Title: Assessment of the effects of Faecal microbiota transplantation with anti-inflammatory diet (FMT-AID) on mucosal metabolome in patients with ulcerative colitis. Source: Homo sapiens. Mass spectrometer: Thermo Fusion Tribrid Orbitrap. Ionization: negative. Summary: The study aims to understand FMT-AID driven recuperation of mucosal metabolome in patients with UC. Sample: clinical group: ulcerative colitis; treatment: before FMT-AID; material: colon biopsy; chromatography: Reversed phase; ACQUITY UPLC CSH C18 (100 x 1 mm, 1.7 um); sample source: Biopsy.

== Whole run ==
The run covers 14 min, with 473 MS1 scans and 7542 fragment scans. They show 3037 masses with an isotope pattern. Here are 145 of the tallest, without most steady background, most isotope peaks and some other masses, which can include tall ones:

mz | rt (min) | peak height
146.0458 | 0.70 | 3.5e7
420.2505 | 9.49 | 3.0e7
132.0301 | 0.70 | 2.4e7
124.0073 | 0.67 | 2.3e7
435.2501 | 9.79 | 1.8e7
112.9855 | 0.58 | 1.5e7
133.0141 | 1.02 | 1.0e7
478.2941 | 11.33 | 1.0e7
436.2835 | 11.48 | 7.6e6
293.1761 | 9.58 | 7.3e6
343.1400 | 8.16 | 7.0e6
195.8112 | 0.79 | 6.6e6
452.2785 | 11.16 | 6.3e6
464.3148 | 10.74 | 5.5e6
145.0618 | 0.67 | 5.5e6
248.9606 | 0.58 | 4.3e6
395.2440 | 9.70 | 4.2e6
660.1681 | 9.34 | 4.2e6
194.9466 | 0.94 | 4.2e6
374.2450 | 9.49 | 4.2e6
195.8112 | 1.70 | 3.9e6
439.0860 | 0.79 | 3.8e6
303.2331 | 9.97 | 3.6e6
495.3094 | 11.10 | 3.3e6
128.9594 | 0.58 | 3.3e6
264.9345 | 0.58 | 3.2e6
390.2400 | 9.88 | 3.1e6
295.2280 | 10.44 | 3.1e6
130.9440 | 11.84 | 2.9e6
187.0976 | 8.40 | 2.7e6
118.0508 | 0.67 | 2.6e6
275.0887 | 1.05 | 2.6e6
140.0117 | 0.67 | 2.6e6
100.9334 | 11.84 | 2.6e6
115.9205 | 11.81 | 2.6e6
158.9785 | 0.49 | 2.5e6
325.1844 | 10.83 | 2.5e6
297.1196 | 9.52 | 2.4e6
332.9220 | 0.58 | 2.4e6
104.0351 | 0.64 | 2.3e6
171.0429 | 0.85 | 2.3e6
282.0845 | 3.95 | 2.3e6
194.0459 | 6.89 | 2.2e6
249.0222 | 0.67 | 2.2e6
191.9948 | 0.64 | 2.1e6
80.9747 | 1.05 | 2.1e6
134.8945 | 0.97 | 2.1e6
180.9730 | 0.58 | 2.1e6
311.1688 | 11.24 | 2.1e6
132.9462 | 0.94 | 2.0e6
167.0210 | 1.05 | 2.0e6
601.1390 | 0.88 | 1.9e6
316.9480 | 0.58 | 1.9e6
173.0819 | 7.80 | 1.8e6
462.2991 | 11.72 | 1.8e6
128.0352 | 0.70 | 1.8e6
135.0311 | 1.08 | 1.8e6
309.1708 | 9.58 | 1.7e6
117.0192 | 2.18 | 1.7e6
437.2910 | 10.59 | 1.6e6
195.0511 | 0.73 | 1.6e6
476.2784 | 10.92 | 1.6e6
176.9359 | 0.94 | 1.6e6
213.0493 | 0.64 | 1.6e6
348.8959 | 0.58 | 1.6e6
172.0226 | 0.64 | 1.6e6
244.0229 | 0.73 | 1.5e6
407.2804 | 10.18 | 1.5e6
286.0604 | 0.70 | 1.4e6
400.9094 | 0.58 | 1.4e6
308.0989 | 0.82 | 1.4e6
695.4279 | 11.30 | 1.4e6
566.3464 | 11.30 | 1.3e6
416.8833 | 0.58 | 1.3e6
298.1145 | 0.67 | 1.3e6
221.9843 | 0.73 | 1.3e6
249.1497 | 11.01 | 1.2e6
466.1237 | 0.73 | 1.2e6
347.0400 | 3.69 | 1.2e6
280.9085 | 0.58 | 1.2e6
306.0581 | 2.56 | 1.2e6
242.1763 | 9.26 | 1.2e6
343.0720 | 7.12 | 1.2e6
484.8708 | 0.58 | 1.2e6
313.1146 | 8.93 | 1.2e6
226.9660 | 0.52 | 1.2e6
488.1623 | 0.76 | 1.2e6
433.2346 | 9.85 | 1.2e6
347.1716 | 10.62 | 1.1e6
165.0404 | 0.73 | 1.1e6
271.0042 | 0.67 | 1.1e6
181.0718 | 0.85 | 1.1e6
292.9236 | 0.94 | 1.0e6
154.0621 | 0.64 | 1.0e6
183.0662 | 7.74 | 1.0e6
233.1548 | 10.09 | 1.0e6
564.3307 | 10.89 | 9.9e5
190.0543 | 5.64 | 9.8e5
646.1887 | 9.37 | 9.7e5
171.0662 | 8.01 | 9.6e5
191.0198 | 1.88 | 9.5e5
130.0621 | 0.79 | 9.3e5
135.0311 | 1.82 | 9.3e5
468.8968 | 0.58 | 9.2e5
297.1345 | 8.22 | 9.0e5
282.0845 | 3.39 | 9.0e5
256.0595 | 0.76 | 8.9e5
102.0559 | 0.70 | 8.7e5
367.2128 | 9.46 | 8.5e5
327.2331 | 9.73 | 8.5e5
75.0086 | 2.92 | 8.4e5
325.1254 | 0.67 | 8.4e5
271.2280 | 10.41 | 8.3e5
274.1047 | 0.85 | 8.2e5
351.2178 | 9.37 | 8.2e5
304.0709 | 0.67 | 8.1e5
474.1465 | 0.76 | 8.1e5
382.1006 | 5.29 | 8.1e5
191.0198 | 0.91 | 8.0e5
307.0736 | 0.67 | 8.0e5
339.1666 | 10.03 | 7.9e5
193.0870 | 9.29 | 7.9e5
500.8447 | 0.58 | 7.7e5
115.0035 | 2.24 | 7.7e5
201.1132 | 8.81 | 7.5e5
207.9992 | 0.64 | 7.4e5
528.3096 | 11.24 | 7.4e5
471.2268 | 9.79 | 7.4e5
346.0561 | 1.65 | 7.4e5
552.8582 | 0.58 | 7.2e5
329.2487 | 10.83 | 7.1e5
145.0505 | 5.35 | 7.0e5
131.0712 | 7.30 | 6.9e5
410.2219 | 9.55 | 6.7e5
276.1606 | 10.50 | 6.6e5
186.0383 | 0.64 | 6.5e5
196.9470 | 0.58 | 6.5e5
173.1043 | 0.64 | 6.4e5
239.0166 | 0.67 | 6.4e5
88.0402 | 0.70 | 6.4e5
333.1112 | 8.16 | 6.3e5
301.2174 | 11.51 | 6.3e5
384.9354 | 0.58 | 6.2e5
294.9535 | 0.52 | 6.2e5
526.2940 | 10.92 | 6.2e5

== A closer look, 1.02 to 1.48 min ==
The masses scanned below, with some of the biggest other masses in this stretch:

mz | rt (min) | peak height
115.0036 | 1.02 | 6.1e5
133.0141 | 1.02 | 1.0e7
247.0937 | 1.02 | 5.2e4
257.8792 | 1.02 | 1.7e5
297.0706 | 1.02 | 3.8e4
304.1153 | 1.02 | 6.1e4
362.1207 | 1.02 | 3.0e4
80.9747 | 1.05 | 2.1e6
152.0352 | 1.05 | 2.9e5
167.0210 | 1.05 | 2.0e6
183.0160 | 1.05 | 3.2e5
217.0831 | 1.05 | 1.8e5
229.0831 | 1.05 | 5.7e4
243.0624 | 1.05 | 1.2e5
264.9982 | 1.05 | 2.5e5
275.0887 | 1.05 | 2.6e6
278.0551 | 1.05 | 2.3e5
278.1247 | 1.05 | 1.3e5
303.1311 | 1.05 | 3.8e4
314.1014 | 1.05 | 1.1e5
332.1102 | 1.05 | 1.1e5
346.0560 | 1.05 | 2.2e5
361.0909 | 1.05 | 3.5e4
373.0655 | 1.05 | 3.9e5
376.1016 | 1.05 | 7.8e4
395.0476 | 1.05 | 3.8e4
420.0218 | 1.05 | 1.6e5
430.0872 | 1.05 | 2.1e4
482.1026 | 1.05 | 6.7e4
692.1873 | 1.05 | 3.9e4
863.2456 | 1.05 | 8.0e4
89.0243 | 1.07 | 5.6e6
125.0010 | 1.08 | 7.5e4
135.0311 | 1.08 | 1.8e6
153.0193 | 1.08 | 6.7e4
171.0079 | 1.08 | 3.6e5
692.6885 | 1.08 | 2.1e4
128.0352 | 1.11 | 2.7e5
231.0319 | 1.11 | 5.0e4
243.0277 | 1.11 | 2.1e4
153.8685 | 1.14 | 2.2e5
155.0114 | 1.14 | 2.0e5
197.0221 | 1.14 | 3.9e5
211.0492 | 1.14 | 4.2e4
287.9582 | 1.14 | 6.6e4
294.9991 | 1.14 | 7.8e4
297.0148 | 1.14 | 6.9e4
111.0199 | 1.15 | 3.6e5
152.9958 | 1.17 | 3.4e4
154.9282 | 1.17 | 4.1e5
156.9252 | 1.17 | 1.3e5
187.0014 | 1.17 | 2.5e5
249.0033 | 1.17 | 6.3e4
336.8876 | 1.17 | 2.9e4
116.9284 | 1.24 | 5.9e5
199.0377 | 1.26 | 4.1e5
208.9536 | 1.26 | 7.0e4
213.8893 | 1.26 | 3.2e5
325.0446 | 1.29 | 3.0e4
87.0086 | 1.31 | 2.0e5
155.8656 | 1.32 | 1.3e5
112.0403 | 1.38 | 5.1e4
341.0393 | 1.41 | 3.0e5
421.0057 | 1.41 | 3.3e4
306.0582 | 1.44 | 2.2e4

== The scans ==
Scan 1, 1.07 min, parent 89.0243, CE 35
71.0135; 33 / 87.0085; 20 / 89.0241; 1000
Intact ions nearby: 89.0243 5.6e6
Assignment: [M-H]- of C3H6O3; best candidate, uncertain: Lactic acid, CC(O)C(=O)O. A better scan would help confirm this.
Possible structures for C3H6O3 [M-H]- (probability):
- Lactic acid, CC(O)C(=O)O: 67%
- Dihydroxyacetone, O=C(CO)CO: 7%
- not listed: 26%
Assigned peaks:
- 71.0135: C3H3O2- loss of H2O
- 89.0241: C3H5O3- precursor

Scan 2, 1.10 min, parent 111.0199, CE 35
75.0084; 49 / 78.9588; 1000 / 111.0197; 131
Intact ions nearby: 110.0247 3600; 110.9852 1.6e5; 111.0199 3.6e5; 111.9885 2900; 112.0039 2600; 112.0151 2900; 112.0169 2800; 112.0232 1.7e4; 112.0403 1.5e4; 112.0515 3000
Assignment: Reads as inorganic or metal-containing ion.

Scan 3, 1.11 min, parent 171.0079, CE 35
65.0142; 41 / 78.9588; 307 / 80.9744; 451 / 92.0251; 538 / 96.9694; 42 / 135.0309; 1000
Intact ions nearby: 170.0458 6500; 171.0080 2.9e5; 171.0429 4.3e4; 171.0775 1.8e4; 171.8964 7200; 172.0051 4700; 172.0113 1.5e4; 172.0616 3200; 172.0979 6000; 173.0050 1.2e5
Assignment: Composition C5H4ClN4O-; not identified further.
Assigned peaks:
- 65.0142: C3HN2- loss of C2H3ClN2O
- 92.0251: C4H2N3- loss of CH2ClNO
- 135.0309: C5H3N4O- loss of HCl

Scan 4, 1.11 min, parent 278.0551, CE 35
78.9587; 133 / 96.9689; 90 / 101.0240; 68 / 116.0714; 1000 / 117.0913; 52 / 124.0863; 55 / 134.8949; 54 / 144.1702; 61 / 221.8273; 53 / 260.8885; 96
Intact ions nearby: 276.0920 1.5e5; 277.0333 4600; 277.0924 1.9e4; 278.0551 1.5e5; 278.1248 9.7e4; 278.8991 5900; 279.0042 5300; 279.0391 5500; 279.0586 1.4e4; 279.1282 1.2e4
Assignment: Formula candidates: C9H13ClN3O5- 0.57; C6H16NO9S- 0.10. If right, neutral C9H14ClN3O5, [M-H]-. If C9H13ClN3O5-: assigned ions: 117.0913 C6H13O2-, 116.0714 C5H10NO2-, 101.0240 C4H5O3-, 96.9689 CH2ClO3-, 78.9587 CClO2-.

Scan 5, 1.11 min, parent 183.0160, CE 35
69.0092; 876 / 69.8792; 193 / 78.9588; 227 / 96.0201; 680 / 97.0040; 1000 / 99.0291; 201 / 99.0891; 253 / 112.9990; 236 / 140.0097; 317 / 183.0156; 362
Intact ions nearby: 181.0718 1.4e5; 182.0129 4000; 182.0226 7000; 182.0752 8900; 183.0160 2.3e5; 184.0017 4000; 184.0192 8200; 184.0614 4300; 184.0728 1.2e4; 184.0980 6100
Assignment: C5H3N4O4-; most likely C5H4N4O4 as [M-H]-. No structure assigned.
Possible structures for C5H4N4O4 [M-H]- (probability):
- 5-Hydroxyisourate, O=C1N=C(O)C2(O)NC(O)=NC2=N1: 35%
- 1,3,6,8-Tetraazaspiro[4.4]nonane-2,4,7,9-tetrone, O=C1NC(=O)C2(N1)NC(=O)NC2=O: 14%
- 7-hydroxy-3,9-dihydropurine-2,6,8-trione, O=c1[nH]c(=O)c2c([nH]1)[nH]c(=O)n2O: 9%
- O=C1NC(=O)C23NC(=O)NC2(N1)O3: 7%
- not listed: 35%
Assigned peaks:
- 69.0092: C2HN2O- loss of C3H2N2O3
- 96.0201: C3H2N3O- loss of C2HNO3
- 97.0040: C3HN2O2- loss of C2H2N2O2
- 112.9990: C3HN2O3- loss of C2H2N2O
- 140.0097: C4H2N3O3- loss of HNCO
- 183.0156: C5H3N4O4- precursor

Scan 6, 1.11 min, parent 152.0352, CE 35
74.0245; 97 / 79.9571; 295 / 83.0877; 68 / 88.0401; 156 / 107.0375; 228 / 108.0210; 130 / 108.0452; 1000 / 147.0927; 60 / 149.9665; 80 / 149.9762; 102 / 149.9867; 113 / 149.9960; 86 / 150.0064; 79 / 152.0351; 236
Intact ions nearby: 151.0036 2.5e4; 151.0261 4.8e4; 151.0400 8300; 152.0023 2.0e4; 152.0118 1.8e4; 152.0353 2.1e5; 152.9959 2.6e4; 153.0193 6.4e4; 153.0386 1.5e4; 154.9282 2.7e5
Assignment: Formula candidates: C7H6NO3- 0.90. If right, neutral C7H7NO3, [M-H]-. Precursor loses CO2 to 108.0452.

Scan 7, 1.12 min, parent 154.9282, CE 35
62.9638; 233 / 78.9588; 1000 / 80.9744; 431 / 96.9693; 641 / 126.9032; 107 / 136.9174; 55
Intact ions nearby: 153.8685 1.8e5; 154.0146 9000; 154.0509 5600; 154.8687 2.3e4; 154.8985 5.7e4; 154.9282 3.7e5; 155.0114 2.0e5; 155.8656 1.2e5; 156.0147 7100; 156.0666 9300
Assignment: Reads as inorganic or metal-containing ion.

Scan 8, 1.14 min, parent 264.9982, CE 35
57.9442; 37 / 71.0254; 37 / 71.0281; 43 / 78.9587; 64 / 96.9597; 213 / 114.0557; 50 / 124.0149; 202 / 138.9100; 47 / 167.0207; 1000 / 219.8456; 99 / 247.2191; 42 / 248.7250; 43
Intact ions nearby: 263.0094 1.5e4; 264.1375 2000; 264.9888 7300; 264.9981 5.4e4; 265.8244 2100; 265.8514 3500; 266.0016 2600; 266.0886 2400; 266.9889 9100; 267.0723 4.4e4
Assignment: Formula candidates: C5H6N4O7P- 0.53. If right, neutral C5H7N4O7P, [M-H]-. If C5H6N4O7P-: fragments: 167.0207 C5H3N4O3-, 124.0149 C4H2N3O2-, 78.9587 O3P-. Precursor loses H3PO4 to 167.0207.

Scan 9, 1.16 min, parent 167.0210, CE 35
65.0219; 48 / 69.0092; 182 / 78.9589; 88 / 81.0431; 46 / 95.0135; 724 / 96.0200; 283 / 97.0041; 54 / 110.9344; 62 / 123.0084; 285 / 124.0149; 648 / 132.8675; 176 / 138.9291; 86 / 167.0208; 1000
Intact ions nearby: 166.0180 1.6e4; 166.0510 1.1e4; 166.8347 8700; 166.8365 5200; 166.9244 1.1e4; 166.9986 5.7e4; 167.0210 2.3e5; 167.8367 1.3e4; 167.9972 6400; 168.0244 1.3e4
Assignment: Composition C5H3N4O3-; not identified further.

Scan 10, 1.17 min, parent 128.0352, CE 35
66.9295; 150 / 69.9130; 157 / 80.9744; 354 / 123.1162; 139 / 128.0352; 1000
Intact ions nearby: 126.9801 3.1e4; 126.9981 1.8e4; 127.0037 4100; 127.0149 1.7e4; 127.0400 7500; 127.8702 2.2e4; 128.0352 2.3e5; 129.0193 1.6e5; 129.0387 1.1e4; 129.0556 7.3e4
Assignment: Ion formula probably C5H6NO3-. Possibly formed in the source.

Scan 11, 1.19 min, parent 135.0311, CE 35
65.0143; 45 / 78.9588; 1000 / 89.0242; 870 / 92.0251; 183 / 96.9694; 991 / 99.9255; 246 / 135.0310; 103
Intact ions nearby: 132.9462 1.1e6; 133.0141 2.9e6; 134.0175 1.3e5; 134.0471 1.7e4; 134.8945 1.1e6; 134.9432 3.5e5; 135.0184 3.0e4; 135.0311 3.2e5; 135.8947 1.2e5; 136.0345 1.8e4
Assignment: Ion formula probably C5H3N4O-. Possibly formed in the source. Much of the strong signal is not assigned to this ion. The spectrum may be mixed.

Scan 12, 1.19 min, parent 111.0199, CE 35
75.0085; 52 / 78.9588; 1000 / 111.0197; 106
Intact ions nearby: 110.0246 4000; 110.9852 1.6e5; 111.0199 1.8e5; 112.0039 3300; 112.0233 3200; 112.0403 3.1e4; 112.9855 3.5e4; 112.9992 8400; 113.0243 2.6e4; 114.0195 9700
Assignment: Reads as inorganic or metal-containing ion. The spectrum may be mixed.

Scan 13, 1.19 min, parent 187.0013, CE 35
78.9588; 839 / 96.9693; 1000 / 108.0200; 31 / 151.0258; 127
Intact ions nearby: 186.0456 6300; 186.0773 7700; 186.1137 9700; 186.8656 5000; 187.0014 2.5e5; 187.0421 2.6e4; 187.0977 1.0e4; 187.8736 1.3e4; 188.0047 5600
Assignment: C3H8O7P-; most likely C3H9O7P as [M-H]-. No structure assigned. Likely class: Organic phosphoric acids and derivatives.
Possible structures for C3H9O7P [M-H]- (probability):
- [(2R)-2,3,3-trihydroxypropyl] dihydrogen phosphate, O=P(O)(O)OCC(O)C(O)O: 32%
- 1,2,3-trihydroxypropyl dihydrogen phosphate, O=P(O)(O)OC(O)C(O)CO: 11%
- 2,2,3-trihydroxypropyl dihydrogen phosphate, O=P(O)(O)OCC(O)(O)CO: 6%
- CC(O)C(O)(O)OP(=O)(O)O (in silico): 3%
- not listed: 48%
Assigned peaks:
- 78.9588: O3P- loss of C3H8O4
- 96.9693: H2O4P- loss of C3H6O3

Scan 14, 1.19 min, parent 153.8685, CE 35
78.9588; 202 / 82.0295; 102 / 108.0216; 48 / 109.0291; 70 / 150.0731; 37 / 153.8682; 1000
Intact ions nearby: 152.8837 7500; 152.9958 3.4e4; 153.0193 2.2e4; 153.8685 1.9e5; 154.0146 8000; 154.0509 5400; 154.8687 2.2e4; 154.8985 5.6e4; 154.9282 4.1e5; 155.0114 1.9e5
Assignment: Reads as inorganic or metal-containing ion. A better scan would help confirm this.

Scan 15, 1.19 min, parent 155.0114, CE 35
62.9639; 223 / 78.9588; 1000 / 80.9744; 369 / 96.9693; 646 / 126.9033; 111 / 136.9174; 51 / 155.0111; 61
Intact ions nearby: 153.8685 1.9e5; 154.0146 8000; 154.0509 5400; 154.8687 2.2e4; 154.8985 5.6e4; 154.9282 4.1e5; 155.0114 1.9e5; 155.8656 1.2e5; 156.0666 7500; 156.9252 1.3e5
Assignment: Composition C3H8O5P-; not identified further. Likely class: Organic phosphonic acids and derivatives.
Assigned peaks:
- 78.9588: O3P- loss of C3H8O2
- 80.9744: H2O3P- loss of C3H6O2
- 96.9693: H2O4P- loss of C3H6O
- 155.0111: C3H8O5P- precursor

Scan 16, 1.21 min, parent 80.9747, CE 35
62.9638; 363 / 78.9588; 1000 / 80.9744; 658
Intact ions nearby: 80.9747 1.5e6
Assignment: Composition H2O3P-; not identified further. Possibly formed in the source.

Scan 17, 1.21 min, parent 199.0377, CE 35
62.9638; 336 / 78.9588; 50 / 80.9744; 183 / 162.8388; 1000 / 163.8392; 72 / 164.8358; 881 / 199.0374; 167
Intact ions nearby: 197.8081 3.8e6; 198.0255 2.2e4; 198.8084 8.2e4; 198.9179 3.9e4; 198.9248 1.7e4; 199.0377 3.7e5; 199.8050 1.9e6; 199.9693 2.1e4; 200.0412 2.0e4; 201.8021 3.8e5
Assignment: C5H12O6P-; most likely C5H13O6P as [M-H]-. No structure assigned. Much of the strong signal is not assigned to this ion.

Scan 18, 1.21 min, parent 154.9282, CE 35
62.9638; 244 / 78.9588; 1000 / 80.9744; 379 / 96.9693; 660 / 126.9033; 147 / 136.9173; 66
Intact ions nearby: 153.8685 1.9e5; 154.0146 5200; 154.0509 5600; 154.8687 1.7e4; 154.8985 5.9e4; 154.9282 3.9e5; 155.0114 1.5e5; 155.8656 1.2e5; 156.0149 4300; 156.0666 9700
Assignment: Reads as inorganic or metal-containing ion.

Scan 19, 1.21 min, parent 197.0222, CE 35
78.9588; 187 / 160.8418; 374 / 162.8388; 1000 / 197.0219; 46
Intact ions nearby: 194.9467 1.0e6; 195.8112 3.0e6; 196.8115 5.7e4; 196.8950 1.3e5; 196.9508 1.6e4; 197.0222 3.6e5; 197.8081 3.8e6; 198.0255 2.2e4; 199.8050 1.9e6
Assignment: Reads as inorganic or metal-containing ion.

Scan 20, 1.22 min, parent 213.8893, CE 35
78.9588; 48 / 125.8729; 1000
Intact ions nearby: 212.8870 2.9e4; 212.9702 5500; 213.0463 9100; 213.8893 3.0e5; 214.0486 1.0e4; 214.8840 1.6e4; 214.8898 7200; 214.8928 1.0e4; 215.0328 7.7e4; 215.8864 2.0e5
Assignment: Reads as inorganic or metal-containing ion.

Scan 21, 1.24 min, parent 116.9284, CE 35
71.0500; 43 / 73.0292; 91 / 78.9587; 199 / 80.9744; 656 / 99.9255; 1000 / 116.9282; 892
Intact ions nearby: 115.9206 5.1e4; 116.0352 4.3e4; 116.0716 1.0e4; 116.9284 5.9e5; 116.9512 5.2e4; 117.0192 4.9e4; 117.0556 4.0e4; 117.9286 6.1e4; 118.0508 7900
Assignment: Reads as inorganic or metal-containing ion.

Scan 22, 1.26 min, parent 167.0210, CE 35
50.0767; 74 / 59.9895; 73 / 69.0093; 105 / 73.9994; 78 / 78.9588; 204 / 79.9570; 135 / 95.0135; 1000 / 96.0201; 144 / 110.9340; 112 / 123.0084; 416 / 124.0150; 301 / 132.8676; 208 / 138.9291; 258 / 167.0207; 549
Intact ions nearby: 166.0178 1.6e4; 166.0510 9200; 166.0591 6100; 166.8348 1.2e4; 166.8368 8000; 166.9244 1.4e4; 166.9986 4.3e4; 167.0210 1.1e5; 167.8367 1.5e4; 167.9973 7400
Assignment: Composition C5H3N4O3-; not identified further.

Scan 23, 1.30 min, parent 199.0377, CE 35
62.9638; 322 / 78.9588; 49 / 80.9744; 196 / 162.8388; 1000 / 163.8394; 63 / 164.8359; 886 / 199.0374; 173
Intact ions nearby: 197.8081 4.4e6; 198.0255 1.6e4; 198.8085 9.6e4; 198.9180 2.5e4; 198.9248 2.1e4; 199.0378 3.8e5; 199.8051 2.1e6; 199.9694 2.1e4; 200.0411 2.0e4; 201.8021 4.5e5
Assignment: C5H12O6P-; most likely C5H13O6P as [M-H]-. No structure assigned. Much of the strong signal is not assigned to this ion.

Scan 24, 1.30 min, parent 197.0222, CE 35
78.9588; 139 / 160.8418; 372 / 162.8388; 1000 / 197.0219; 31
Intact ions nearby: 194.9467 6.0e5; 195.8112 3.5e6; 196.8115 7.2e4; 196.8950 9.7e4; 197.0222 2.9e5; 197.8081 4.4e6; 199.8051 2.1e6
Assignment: Reads as inorganic or metal-containing ion.

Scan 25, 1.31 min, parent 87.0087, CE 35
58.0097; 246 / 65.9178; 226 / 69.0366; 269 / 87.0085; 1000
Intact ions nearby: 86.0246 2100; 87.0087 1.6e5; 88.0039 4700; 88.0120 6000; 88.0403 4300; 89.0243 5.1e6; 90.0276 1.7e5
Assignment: Composition C3H3O3-; not identified further. Possibly formed in the source.

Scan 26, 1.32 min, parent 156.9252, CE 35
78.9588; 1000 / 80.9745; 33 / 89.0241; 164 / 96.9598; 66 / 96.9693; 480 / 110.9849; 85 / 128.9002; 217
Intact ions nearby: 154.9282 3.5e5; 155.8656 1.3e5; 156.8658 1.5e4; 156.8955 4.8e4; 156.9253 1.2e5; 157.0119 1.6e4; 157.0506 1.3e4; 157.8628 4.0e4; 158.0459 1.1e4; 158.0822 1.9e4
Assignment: Reads as inorganic or metal-containing ion.

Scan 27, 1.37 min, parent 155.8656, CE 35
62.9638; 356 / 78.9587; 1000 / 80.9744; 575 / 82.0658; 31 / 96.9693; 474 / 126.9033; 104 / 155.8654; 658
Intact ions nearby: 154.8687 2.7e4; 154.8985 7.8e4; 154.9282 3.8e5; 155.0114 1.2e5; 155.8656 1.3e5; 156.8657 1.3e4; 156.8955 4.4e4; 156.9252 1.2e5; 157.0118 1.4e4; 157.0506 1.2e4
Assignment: Reads as inorganic or metal-containing ion.

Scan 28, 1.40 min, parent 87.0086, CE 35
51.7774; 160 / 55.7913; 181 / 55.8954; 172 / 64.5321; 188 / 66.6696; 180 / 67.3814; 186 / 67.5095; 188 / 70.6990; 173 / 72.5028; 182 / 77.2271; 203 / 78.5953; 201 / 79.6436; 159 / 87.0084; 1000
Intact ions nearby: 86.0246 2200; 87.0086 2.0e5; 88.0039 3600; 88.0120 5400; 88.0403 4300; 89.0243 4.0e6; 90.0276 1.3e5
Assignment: Composition C3H3O3-; not identified further. Possibly formed in the source. Much of the strong signal is not assigned to this ion.

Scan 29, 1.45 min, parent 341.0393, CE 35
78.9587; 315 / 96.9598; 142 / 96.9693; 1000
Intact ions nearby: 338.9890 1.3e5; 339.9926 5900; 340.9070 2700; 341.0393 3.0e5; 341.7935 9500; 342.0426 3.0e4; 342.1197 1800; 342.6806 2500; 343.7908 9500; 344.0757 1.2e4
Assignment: Reads as inorganic or metal-containing ion.

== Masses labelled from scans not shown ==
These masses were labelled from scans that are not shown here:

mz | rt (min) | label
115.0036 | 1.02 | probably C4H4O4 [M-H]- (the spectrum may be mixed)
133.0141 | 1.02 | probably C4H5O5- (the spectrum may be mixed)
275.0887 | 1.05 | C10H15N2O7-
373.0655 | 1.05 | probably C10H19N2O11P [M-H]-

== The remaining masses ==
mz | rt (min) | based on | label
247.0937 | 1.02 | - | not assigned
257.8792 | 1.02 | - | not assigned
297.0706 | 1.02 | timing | probably [M-H+HCOONa]- of the molecule that gives 275.0887 (C9H14N2O5)
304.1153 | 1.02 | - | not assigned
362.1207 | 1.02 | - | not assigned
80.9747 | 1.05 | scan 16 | probably H2O3P-
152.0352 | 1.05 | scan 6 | not assigned
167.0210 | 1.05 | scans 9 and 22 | probably C5H3N4O3-
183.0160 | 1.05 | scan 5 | probably C5H4N4O4 [M-H]-
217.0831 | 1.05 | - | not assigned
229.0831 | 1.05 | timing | probably [M-H]- of the molecule that gives 275.0887 (C9H14N2O5)
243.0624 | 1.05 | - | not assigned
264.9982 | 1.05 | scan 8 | not assigned
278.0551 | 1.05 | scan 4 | not assigned
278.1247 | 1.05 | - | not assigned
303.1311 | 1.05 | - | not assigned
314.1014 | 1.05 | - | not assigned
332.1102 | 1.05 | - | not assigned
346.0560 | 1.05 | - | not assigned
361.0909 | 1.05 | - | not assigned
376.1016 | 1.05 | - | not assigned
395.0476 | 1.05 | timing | probably [M+Na-2H]- of the molecule that gives 373.0655 (C10H19N2O11P)
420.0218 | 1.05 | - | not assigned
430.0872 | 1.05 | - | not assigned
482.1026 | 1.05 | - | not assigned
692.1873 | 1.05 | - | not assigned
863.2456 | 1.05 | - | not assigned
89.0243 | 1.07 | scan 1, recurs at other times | tentatively Lactic acid, C3H6O3 [M-H]- (perhaps background, or a peak's tail)
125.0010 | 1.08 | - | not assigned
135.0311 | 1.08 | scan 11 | tentatively C5H3N4O- (the spectrum may be mixed)
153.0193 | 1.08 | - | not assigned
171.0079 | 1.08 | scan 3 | C5H4ClN4O-
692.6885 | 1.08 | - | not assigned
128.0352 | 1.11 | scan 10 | tentatively C5H6NO3-
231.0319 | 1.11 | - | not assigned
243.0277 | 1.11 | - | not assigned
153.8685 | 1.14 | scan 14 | probably an inorganic or metal-containing ion
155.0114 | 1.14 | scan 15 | C3H8O5P-
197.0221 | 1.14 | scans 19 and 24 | probably an inorganic or metal-containing ion
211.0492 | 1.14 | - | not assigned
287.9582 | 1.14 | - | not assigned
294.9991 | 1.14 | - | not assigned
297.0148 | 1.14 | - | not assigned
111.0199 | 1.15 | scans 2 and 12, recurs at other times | probably an inorganic or metal-containing ion (perhaps background, or a peak's tail)
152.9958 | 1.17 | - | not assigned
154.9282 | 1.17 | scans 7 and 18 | probably an inorganic or metal-containing ion
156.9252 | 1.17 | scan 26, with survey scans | probably an isotope peak of 154.9282
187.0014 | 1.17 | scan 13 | probably C3H9O7P [M-H]-
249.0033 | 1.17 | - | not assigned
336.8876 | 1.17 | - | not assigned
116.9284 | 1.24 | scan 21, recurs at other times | probably an inorganic or metal-containing ion (perhaps background, or a peak's tail)
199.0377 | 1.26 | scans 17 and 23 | probably C5H13O6P [M-H]- (the spectrum may be mixed)
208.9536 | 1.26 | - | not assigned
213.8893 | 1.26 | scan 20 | probably an inorganic or metal-containing ion
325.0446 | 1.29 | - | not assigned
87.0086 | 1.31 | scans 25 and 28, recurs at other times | probably C3H3O3- (perhaps background, or a peak's tail)
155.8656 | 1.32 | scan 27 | probably an inorganic or metal-containing ion
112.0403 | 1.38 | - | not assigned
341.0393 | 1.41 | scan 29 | probably an inorganic or metal-containing ion
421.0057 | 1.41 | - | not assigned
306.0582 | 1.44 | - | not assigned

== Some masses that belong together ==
- At 1.05 min, 2 masses probably come from one molecule, C10H19N2O11P: 373.0655 [M-H]- and 395.0476 [M+Na-2H]-.
- At 1.05 min, 3 masses probably come from one molecule, C9H14N2O5: 275.0887 [M+HCOO]-, 229.0831 [M-H]- and 297.0706 [M-H+HCOONa]-.